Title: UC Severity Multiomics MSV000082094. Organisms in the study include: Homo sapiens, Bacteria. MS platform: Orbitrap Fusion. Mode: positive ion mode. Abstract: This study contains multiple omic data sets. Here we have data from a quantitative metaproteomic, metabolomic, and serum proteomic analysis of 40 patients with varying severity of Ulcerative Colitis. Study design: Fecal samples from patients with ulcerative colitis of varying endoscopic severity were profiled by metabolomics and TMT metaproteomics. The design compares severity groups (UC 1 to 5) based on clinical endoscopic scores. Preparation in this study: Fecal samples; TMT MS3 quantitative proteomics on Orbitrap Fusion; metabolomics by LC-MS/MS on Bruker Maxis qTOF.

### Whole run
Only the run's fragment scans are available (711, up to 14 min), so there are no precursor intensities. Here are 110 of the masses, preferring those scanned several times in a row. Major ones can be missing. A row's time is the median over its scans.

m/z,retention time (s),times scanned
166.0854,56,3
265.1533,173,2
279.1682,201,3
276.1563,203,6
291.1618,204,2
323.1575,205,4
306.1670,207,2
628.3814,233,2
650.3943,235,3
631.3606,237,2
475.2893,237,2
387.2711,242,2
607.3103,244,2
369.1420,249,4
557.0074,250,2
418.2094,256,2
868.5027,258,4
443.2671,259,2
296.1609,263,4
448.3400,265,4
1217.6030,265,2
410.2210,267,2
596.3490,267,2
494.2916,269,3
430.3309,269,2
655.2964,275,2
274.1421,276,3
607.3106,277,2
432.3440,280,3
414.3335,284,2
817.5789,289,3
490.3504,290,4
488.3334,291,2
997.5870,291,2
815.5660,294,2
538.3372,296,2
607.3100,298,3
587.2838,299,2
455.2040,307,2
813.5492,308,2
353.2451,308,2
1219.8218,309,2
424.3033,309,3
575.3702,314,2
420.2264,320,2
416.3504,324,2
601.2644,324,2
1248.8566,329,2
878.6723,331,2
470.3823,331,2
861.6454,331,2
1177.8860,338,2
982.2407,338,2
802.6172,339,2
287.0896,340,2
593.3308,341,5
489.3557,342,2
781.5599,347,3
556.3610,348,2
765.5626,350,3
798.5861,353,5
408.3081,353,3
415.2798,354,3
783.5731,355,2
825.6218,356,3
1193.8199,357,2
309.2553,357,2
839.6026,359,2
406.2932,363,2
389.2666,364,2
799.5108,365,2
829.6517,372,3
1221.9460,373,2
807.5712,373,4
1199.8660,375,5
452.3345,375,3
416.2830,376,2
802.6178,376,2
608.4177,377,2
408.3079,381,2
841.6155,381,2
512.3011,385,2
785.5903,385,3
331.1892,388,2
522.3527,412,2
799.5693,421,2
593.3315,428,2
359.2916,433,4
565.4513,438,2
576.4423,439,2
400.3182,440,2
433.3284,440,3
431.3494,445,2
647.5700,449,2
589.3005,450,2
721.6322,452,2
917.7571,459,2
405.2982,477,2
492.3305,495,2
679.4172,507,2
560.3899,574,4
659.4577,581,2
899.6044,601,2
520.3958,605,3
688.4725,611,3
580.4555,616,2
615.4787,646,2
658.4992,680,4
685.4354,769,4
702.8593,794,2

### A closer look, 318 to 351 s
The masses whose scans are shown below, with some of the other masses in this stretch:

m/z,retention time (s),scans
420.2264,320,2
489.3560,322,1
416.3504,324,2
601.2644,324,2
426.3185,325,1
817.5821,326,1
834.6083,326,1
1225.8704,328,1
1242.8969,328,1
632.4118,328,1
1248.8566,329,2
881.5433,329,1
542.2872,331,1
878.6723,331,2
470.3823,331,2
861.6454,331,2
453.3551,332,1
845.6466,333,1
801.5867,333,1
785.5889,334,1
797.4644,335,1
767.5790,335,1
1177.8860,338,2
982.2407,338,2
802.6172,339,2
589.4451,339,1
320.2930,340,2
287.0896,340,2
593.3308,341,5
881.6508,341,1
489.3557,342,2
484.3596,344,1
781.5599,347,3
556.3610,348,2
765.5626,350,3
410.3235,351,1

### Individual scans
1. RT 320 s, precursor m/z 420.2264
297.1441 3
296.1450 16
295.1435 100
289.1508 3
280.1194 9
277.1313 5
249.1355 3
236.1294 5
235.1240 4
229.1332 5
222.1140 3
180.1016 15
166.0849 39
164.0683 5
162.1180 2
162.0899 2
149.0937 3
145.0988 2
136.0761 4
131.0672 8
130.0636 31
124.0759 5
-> Tentative composition C25H30N3O3+. Estimated probability 0.61.
Peak formulas, by exact mass:
  124.0759: C7H10NO+
  130.0636: C9H8N+
  166.0849: C9H12NO2+
  180.1016: C10H14NO2+
  229.1332: C14H17N2O+
  277.1313: C18H17N2O+
  295.1435: C18H19N2O2+

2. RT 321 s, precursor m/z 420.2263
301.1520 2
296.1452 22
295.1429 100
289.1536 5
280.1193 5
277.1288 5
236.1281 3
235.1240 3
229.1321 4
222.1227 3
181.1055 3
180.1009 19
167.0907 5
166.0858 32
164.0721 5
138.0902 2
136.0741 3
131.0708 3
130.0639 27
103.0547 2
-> Tentative composition C25H30N3O3+. Estimated probability 0.61.
Peak formulas, by exact mass:
  130.0639: C9H8N+
  166.0858: C9H12NO2+
  180.1009: C10H14NO2+
  229.1321: C14H17N2O+
  289.1536: C16H21N2O3+
  295.1429: C18H19N2O2+

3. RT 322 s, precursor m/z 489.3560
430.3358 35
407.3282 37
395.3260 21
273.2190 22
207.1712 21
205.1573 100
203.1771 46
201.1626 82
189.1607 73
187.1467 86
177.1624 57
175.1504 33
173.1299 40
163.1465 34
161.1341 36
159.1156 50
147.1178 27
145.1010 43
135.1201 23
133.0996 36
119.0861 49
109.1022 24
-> Likely euscaphic acid, CC1CCC2(C(=O)O)CCC3(C)C(=CCC4C5(C)CC(O)C(O)C(C)(C)C5CCC43C)C2C1(C)O or a close isomer (C30H48O5, [M+H]+). Estimated probability 0.88.
Ranked candidates for C30H48O5 [M+H]+:
  euscaphic acid, CC1CCC2(C(=O)O)CCC3(C)C(=CCC4C5(C)CC(O)C(O)C(C)(C)C5CCC43C)C2C1(C)O: 47%
  arjunic acid, CC1(C)CCC2(C(=O)O)CCC3(C)C(=CCC4C5(C)CC(O)C(O)C(C)(C)C5CCC43C)C2C1O: 7%
  CC(C(=O)O)C1(O)CCC2C3=CCC4C5(C)CC(O)C(O)C(C)(C)C5CCC4(C)C3(C)CCC21C: 4%
  CC1(C)CCC2(C(=O)O)CCC3(C)C(=CCC4C5(C)CC(O)C(O)C(C)(C)C5CCC43C)C2(O)C1: 4%
  none of these: 38%
Peak formulas, by exact mass:
  133.0996: C10H13+
  145.1010: C11H13+
  159.1156: C12H15+
  163.1465: C12H19+
  177.1624: C13H21+
  187.1467: C14H19+
  201.1626: C15H21+
  203.1771: C15H23+
  205.1573: C14H21O+
  273.2190: C19H29O+
  407.3282: C29H43O+

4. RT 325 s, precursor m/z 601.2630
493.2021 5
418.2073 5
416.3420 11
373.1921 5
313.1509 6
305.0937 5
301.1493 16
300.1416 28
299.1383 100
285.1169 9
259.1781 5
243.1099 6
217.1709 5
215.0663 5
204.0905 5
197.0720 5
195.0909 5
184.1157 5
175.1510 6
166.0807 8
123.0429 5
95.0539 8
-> Likely formula C33H36N4O7 ([M+H]+, ion C33H37N4O7+). Estimated probability 0.88. Likely class: Tetrapyrroles and derivatives. A better scan would help confirm this.
Peak formulas, by exact mass:
  123.0429: C7H7O2+
  166.0807: C4H12N3O4+
  195.0909: C13H11N2+
  215.0663: C8H11N2O5+
  259.1781: C16H23N2O+
  285.1169: C11H17N4O5+
  299.1383: C17H19N2O3+
  301.1493: C12H21N4O5+
  305.0937: C23H13O+
  373.1921: C29H25+

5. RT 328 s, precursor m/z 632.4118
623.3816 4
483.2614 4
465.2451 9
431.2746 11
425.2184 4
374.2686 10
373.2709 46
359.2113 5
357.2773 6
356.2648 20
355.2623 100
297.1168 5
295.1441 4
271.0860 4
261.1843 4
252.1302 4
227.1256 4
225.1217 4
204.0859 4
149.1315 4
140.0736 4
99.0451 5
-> Tentative composition C36H58NO8+. Estimated probability 0.54.
Peak formulas, by exact mass:
  204.0859: C8H14NO5+
  261.1843: C17H25O2+
  355.2623: C24H35O2+
  357.2773: C24H37O2+
  373.2709: C24H37O3+
  374.2686: C23H36NO3+
  431.2746: C26H39O5+
  465.2451: C25H37O8+

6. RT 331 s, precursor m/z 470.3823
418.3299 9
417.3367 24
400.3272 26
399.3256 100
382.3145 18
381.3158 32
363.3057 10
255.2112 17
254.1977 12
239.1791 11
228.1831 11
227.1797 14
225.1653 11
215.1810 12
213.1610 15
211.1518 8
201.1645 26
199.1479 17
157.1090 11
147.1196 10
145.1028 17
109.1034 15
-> Likely 5beta-Bufol, CC(CCCC(C)(O)CO)C1CCC2C3C(O)CC4CC(O)CCC4(C)C3CC(O)C12C or a close isomer (C27H48O5, [M+NH4]+).

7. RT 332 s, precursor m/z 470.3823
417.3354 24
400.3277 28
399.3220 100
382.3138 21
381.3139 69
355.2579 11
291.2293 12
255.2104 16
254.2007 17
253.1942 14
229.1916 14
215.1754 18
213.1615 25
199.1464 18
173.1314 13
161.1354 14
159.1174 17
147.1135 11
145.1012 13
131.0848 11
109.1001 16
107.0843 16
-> [M+NH4]+ of C27H48O5; a weak lead is 5beta-Bufol, CC(CCCC(C)(O)CO)C1CCC2C3C(O)CC4CC(O)CCC4(C)C3CC(O)C12C or something close to it. Estimated probability 0.66. Likely class: Steroids and steroid derivatives.
Ranked candidates for C27H48O5 [M+NH4]+:
  5beta-Bufol, CC(CCCC(C)(O)CO)C1CCC2C3C(O)CC4CC(O)CCC4(C)C3CC(O)C12C: 15%
  Latimerol, CC(CCCC(CO)CO)C1CCC2C3C(O)CC4CC(O)CCC4(C)C3CC(O)C12C: 6%
  5beta-cholestane-3alpha,7alpha,12alpha,24,26-pentol, CC(CO)C(O)CCC(C)C1CCC2C3C(O)CC4CC(O)CCC4(C)C3CC(O)C12C: 5%
  none of these: 74%
Peak formulas, by exact mass:
  107.0843: C8H11+
  109.1001: C8H13+
  131.0848: C10H11+
  145.1012: C11H13+
  173.1314: C13H17+
  199.1464: C15H19+
  213.1615: C16H21+
  253.1942: C19H25+
  254.2007: C19H26+•
  255.2104: C19H27+
  381.3139: C27H41O+
  399.3220: C27H43O2+
  417.3354: C27H45O3+ loss of 2 H2O + NH3

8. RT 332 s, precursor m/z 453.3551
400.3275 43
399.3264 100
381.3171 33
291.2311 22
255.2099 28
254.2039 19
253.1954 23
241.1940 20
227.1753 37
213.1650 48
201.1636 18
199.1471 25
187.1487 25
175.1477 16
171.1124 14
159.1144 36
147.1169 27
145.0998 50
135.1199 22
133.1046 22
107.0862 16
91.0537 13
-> Elutes with scan 6, and the two masses fit one molecule, C27H48O5, as [M+NH4]+ there and [M+H]+ here. That would make the ion C27H49O5+.

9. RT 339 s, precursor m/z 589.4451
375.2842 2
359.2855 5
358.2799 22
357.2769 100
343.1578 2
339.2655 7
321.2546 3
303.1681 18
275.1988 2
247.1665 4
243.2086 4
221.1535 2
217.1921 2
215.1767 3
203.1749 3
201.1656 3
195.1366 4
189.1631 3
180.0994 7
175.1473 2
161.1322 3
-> Tentative composition C36H61O6+. Estimated probability 0.53.
Peak formulas, by exact mass:
  339.2655: C24H35O+
  357.2769: C24H37O2+

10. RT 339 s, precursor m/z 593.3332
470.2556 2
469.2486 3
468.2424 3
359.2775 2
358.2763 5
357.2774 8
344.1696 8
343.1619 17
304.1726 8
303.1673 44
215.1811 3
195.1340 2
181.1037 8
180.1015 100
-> Tentatively Urobilinogen, CCC1=C(C)C(Cc2[nH]c(Cc3[nH]c(CC4NC(=O)C(C)=C4CC)c(C)c3CCC(=O)O)c(CCC(=O)O)c2C)NC1=O (C33H44N4O6, [M+H]+). Estimated probability 0.63. Likely class: Tetrapyrroles and derivatives.
Ranked candidates for C33H44N4O6 [M+H]+:
  Urobilinogen, CCC1=C(C)C(Cc2[nH]c(Cc3[nH]c(CC4NC(=O)C(C)=C4CC)c(C)c3CCC(=O)O)c(CCC(=O)O)c2C)NC1=O: 63%
  CCC1=C(C)C(Cc2[nH]c(Cc3[nH]c(CC4NC(=O)C(CC)=C4C)c(C)c3CCC(=O)O)c(CCC(=O)O)c2C)NC1=O: 6%
  none of these: 31%
Peak formulas, by exact mass:
  180.1015: C10H14NO2+
  303.1673: C17H23N2O3+
  343.1619: C19H23N2O4+
  357.2774: C24H37O2+

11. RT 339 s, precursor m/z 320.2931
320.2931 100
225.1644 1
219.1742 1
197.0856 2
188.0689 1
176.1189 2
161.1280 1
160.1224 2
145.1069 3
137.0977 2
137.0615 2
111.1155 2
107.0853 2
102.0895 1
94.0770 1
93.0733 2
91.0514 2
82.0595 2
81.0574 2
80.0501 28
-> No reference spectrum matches. No confident formula. Low-mass fragments fit 111.1155 C8H15+, 107.0853 C8H11+.

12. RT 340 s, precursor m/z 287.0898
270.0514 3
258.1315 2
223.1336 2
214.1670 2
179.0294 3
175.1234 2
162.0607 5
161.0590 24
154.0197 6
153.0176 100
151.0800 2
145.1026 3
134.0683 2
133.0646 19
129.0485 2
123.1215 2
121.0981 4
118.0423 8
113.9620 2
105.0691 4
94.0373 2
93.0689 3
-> Tentatively isosakuranetin, COc1ccc(C2CC(=O)c3c(O)cc(O)cc3O2)cc1 (C16H14O5, [M+H]+). A better scan would help confirm this. Estimated probability 0.67.
Ranked candidates for C16H14O5 [M+H]+:
  isosakuranetin, COc1ccc(C2CC(=O)c3c(O)cc(O)cc3O2)cc1: 67%
  none of these: 33%
Peak formulas, by exact mass:
  133.0646: C9H9O+
  153.0176: C7H5O4+
  161.0590: C10H9O2+

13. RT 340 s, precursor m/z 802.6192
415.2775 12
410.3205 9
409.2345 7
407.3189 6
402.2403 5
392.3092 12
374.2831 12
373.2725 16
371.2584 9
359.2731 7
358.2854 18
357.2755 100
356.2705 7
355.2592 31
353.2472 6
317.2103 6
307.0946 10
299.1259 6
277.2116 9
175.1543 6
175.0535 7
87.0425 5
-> Tentative composition C48H84NO8+. This ion alone may not settle the call. Estimated probability 0.75.
Peak formulas, by exact mass:
  299.1259: C18H19O4+
  307.0946: C19H15O4+
  317.2103: C20H29O3+
  353.2472: C24H33O2+
  355.2592: C24H35O2+
  357.2755: C24H37O2+
  358.2854: C24H38O2+•
  359.2731: C27H35+
  373.2725: C24H37O3+
  374.2831: C27H36N+
  402.2403: C27H32NO2+
  409.2345: C26H33O4+

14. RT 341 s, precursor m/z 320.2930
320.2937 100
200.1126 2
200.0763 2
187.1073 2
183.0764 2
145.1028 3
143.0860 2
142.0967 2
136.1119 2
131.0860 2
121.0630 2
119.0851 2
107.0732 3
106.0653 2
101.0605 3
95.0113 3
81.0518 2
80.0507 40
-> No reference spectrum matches. No confident formula. Low-mass fragments fit 136.1119 C9H14N+, 106.0653 C7H8N+, 95.0113 C5H3O2+.

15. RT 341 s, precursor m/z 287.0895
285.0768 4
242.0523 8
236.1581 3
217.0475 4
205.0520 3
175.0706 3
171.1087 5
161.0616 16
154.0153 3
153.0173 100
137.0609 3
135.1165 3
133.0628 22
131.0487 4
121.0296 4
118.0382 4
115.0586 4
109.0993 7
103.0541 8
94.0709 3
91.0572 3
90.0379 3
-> Likely isosakuranetin, COc1ccc(C2CC(=O)c3c(O)cc(O)cc3O2)cc1 (C16H14O5, [M+H]+). Estimated probability 0.82. Likely class: Flavonoids. A better scan would help confirm this.
Ranked candidates for C16H14O5 [M+H]+:
  isosakuranetin, COc1ccc(C2CC(=O)c3c(O)cc(O)cc3O2)cc1: 82%
  none of these: 18%
Peak formulas, by exact mass:
  103.0541: C8H7+
  131.0487: C9H7O+
  153.0173: C7H5O4+

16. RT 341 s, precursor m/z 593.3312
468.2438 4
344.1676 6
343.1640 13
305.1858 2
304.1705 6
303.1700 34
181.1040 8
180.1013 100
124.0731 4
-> Tentatively Urobilinogen, CCC1=C(C)C(Cc2[nH]c(Cc3[nH]c(CC4NC(=O)C(C)=C4CC)c(C)c3CCC(=O)O)c(CCC(=O)O)c2C)NC1=O (C33H44N4O6, [M+H]+). Estimated probability 0.65. Likely class: Tetrapyrroles and derivatives.
Ranked candidates for C33H44N4O6 [M+H]+:
  Urobilinogen, CCC1=C(C)C(Cc2[nH]c(Cc3[nH]c(CC4NC(=O)C(C)=C4CC)c(C)c3CCC(=O)O)c(CCC(=O)O)c2C)NC1=O: 65%
  CCC1=C(C)C(Cc2[nH]c(Cc3[nH]c(CC4NC(=O)C(CC)=C4C)c(C)c3CCC(=O)O)c(CCC(=O)O)c2C)NC1=O: 6%
  none of these: 29%
Peak formulas, by exact mass:
  180.1013: C10H14NO2+
  303.1700: C17H23N2O3+
  343.1640: C19H23N2O4+

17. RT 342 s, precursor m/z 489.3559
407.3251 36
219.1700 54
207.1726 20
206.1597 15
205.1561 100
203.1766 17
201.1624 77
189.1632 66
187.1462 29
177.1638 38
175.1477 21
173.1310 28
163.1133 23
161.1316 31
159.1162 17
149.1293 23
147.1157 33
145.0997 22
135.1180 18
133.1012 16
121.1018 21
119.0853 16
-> The ion is C30H49O5+. Estimated probability 1.00. Likely class: Prenol lipids.
Peak formulas, by exact mass:
  119.0853: C9H11+
  133.1012: C10H13+
  145.0997: C11H13+
  147.1157: C11H15+
  159.1162: C12H15+
  161.1316: C12H17+
  173.1310: C13H17+
  175.1477: C13H19+
  177.1638: C13H21+
  187.1462: C14H19+
  189.1632: C14H21+
  201.1624: C15H21+
  207.1726: C14H23O+

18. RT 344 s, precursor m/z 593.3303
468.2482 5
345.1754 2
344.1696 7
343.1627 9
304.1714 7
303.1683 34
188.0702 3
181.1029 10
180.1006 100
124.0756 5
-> Tentatively Urobilinogen, CCC1=C(C)C(Cc2[nH]c(Cc3[nH]c(CC4NC(=O)C(C)=C4CC)c(C)c3CCC(=O)O)c(CCC(=O)O)c2C)NC1=O (C33H44N4O6, [M+H]+). Estimated probability 0.65. Likely class: Tetrapyrroles and derivatives.
Ranked candidates for C33H44N4O6 [M+H]+:
  Urobilinogen, CCC1=C(C)C(Cc2[nH]c(Cc3[nH]c(CC4NC(=O)C(C)=C4CC)c(C)c3CCC(=O)O)c(CCC(=O)O)c2C)NC1=O: 65%
  CCC1=C(C)C(Cc2[nH]c(Cc3[nH]c(CC4NC(=O)C(CC)=C4C)c(C)c3CCC(=O)O)c(CCC(=O)O)c2C)NC1=O: 6%
  none of these: 29%
Peak formulas, by exact mass:
  124.0756: C7H10NO+
  180.1006: C10H14NO2+
  303.1683: C17H23N2O3+
  343.1627: C19H23N2O4+

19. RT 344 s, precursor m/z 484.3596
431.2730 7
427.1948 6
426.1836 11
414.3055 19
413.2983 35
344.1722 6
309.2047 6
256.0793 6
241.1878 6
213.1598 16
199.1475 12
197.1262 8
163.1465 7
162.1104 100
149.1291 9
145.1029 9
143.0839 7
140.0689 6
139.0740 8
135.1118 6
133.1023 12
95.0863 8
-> Tentative composition C27H50NO6+. Some main peaks are unassigned, so the spectrum may be mixed.

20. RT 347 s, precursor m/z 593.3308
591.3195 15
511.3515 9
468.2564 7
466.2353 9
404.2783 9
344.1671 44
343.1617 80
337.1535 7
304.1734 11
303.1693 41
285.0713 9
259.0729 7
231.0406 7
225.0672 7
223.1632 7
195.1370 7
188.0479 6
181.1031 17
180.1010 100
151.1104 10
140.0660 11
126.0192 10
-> Tentatively Urobilinogen, CCC1=C(C)C(Cc2[nH]c(Cc3[nH]c(CC4NC(=O)C(C)=C4CC)c(C)c3CCC(=O)O)c(CCC(=O)O)c2C)NC1=O (C33H44N4O6, [M+H]+). Estimated probability 0.51. Likely class: Tetrapyrroles and derivatives.
Ranked candidates for C33H44N4O6 [M+H]+:
  Urobilinogen, CCC1=C(C)C(Cc2[nH]c(Cc3[nH]c(CC4NC(=O)C(C)=C4CC)c(C)c3CCC(=O)O)c(CCC(=O)O)c2C)NC1=O: 51%
  CCC1=C(C)C(Cc2[nH]c(Cc3[nH]c(CC4NC(=O)C(CC)=C4C)c(C)c3CCC(=O)O)c(CCC(=O)O)c2C)NC1=O: 7%
  none of these: 42%
Peak formulas, by exact mass:
  151.1104: C10H15O+
  180.1010: C10H14NO2+
  195.1370: C12H19O2+
  223.1632: C9H23N2O4+
  259.0729: C18H11O2+
  303.1693: C17H23N2O3+
  337.1535: C20H21N2O3+
  343.1617: C19H23N2O4+
  344.1671: C14H24N4O6+•
  404.2783: C24H38NO4+
  466.2353: C31H32NO3+

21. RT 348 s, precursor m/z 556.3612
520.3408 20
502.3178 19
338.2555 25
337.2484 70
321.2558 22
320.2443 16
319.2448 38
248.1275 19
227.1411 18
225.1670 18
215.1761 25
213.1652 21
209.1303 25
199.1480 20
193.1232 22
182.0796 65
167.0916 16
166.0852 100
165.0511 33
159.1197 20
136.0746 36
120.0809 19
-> Likely Tyr-DCA, CC(CCC(=O)NC(Cc1ccc(O)cc1)C(=O)O)C1CCC2C3CCC4CC(O)CCC4(C)C3CC(O)C12C or a close isomer (C33H49NO6, [M+H]+). Estimated probability 0.76. Likely class: Steroids and steroid derivatives. A better scan would help confirm this.
Ranked candidates for C33H49NO6 [M+H]+:
  Tyr-DCA, CC(CCC(=O)NC(Cc1ccc(O)cc1)C(=O)O)C1CCC2C3CCC4CC(O)CCC4(C)C3CC(O)C12C: 44%
  Tyr-CDCA, CC(CCC(=O)NC(Cc1ccc(O)cc1)C(=O)O)C1CCC2C3C(O)CC4CC(O)CCC4(C)C3CCC12C: 10%
  none of these: 46%
Peak formulas, by exact mass:
  120.0809: C8H10N+
  136.0746: C8H10NO+
  166.0852: C9H12NO2+
  182.0796: C9H12NO3+
  199.1480: C15H19+
  209.1303: C16H17+
  227.1411: C16H19O+
  248.1275: C14H18NO3+
  319.2448: C17H35O5+
  321.2558: C24H33+
  520.3408: C33H46NO4+ loss of 2 H2O

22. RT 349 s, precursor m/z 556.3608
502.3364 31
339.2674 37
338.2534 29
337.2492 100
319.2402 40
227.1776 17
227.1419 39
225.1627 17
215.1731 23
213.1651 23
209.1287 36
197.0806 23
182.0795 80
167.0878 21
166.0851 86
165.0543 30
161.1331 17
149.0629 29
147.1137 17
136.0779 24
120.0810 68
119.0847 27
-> Likely formula C33H49NO6 ([M+H]+, ion C33H50NO6+). Estimated probability 0.94.
Ranked candidates for C33H49NO6 [M+H]+:
  Phe-CA, CC(CCC(=O)NC(Cc1ccccc1)C(=O)O)C1CCC2C3C(O)CC4CC(O)CCC4(C)C3CC(O)C12C: 26%
  Tyr-HDCA, CC(CCC(=O)NC(Cc1ccc(O)cc1)C(=O)O)C1CCC2C3CC(O)C4CC(O)CCC4(C)C3CCC12C (in silico): 12%
  none of these: 62%
Peak formulas, by exact mass:
  119.0847: C9H11+
  120.0810: C8H10N+
  165.0543: C9H9O3+
  166.0851: C9H12NO2+
  182.0795: C9H12NO3+
  197.0806: C10H13O4+
  225.1627: C17H21+
  227.1419: C16H19O+
  227.1776: C17H23+
  319.2402: C24H31+
  337.2492: C24H33O+
  339.2674: C24H35O+

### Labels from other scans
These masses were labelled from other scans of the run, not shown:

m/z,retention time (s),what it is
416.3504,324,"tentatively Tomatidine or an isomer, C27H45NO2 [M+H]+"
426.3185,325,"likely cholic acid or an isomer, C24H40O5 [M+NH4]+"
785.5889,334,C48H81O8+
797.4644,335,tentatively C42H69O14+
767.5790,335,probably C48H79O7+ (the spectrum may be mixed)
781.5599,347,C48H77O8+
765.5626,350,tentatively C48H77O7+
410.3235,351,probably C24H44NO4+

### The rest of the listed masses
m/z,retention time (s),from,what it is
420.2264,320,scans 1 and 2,tentatively C25H30N3O3+
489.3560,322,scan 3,"likely euscaphic acid or an isomer, C30H48O5 [M+H]+"
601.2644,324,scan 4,probably C33H36N4O7 [M+H]+
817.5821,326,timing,probably [2M+H]+ of the molecule that gives 426.3185 (likely cholic acid or an isomer)
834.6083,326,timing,probably [2M+NH4]+ of the molecule that gives 426.3185 (likely cholic acid or an isomer)
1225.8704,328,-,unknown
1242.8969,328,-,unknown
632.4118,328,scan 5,tentatively C36H58NO8+
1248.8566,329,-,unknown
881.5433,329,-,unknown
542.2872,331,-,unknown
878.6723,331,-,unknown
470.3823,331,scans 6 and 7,"likely 5beta-Bufol or an isomer, C27H48O5 [M+NH4]+"
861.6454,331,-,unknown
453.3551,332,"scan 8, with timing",probably [M+H]+ of the molecule that gives 470.3823 (likely 5beta-Bufol or an isomer)
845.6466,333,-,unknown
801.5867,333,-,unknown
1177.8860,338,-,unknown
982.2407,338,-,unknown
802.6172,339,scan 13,tentatively C48H84NO8+
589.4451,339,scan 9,tentatively C36H61O6+
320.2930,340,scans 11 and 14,unknown
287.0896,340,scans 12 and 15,"likely isosakuranetin, C16H14O5 [M+H]+"
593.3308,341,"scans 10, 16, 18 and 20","tentatively Urobilinogen, C33H44N4O6 [M+H]+"
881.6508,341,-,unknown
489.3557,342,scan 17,C30H49O5+
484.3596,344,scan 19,tentatively C27H50NO6+ (the spectrum may be mixed)
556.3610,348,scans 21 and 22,"likely Tyr-DCA or an isomer, C33H49NO6 [M+H]+"

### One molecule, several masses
- At 325 s, 3 masses probably come from one molecule, likely cholic acid or an isomer (C24H40O5): 426.3185 [M+NH4]+, 817.5821 [2M+H]+ and 834.6083 [2M+NH4]+.
- At 331 s, 2 masses probably come from one molecule, likely 5beta-Bufol or an isomer (C27H48O5): 470.3823 [M+NH4]+ and 453.3551 [M+H]+.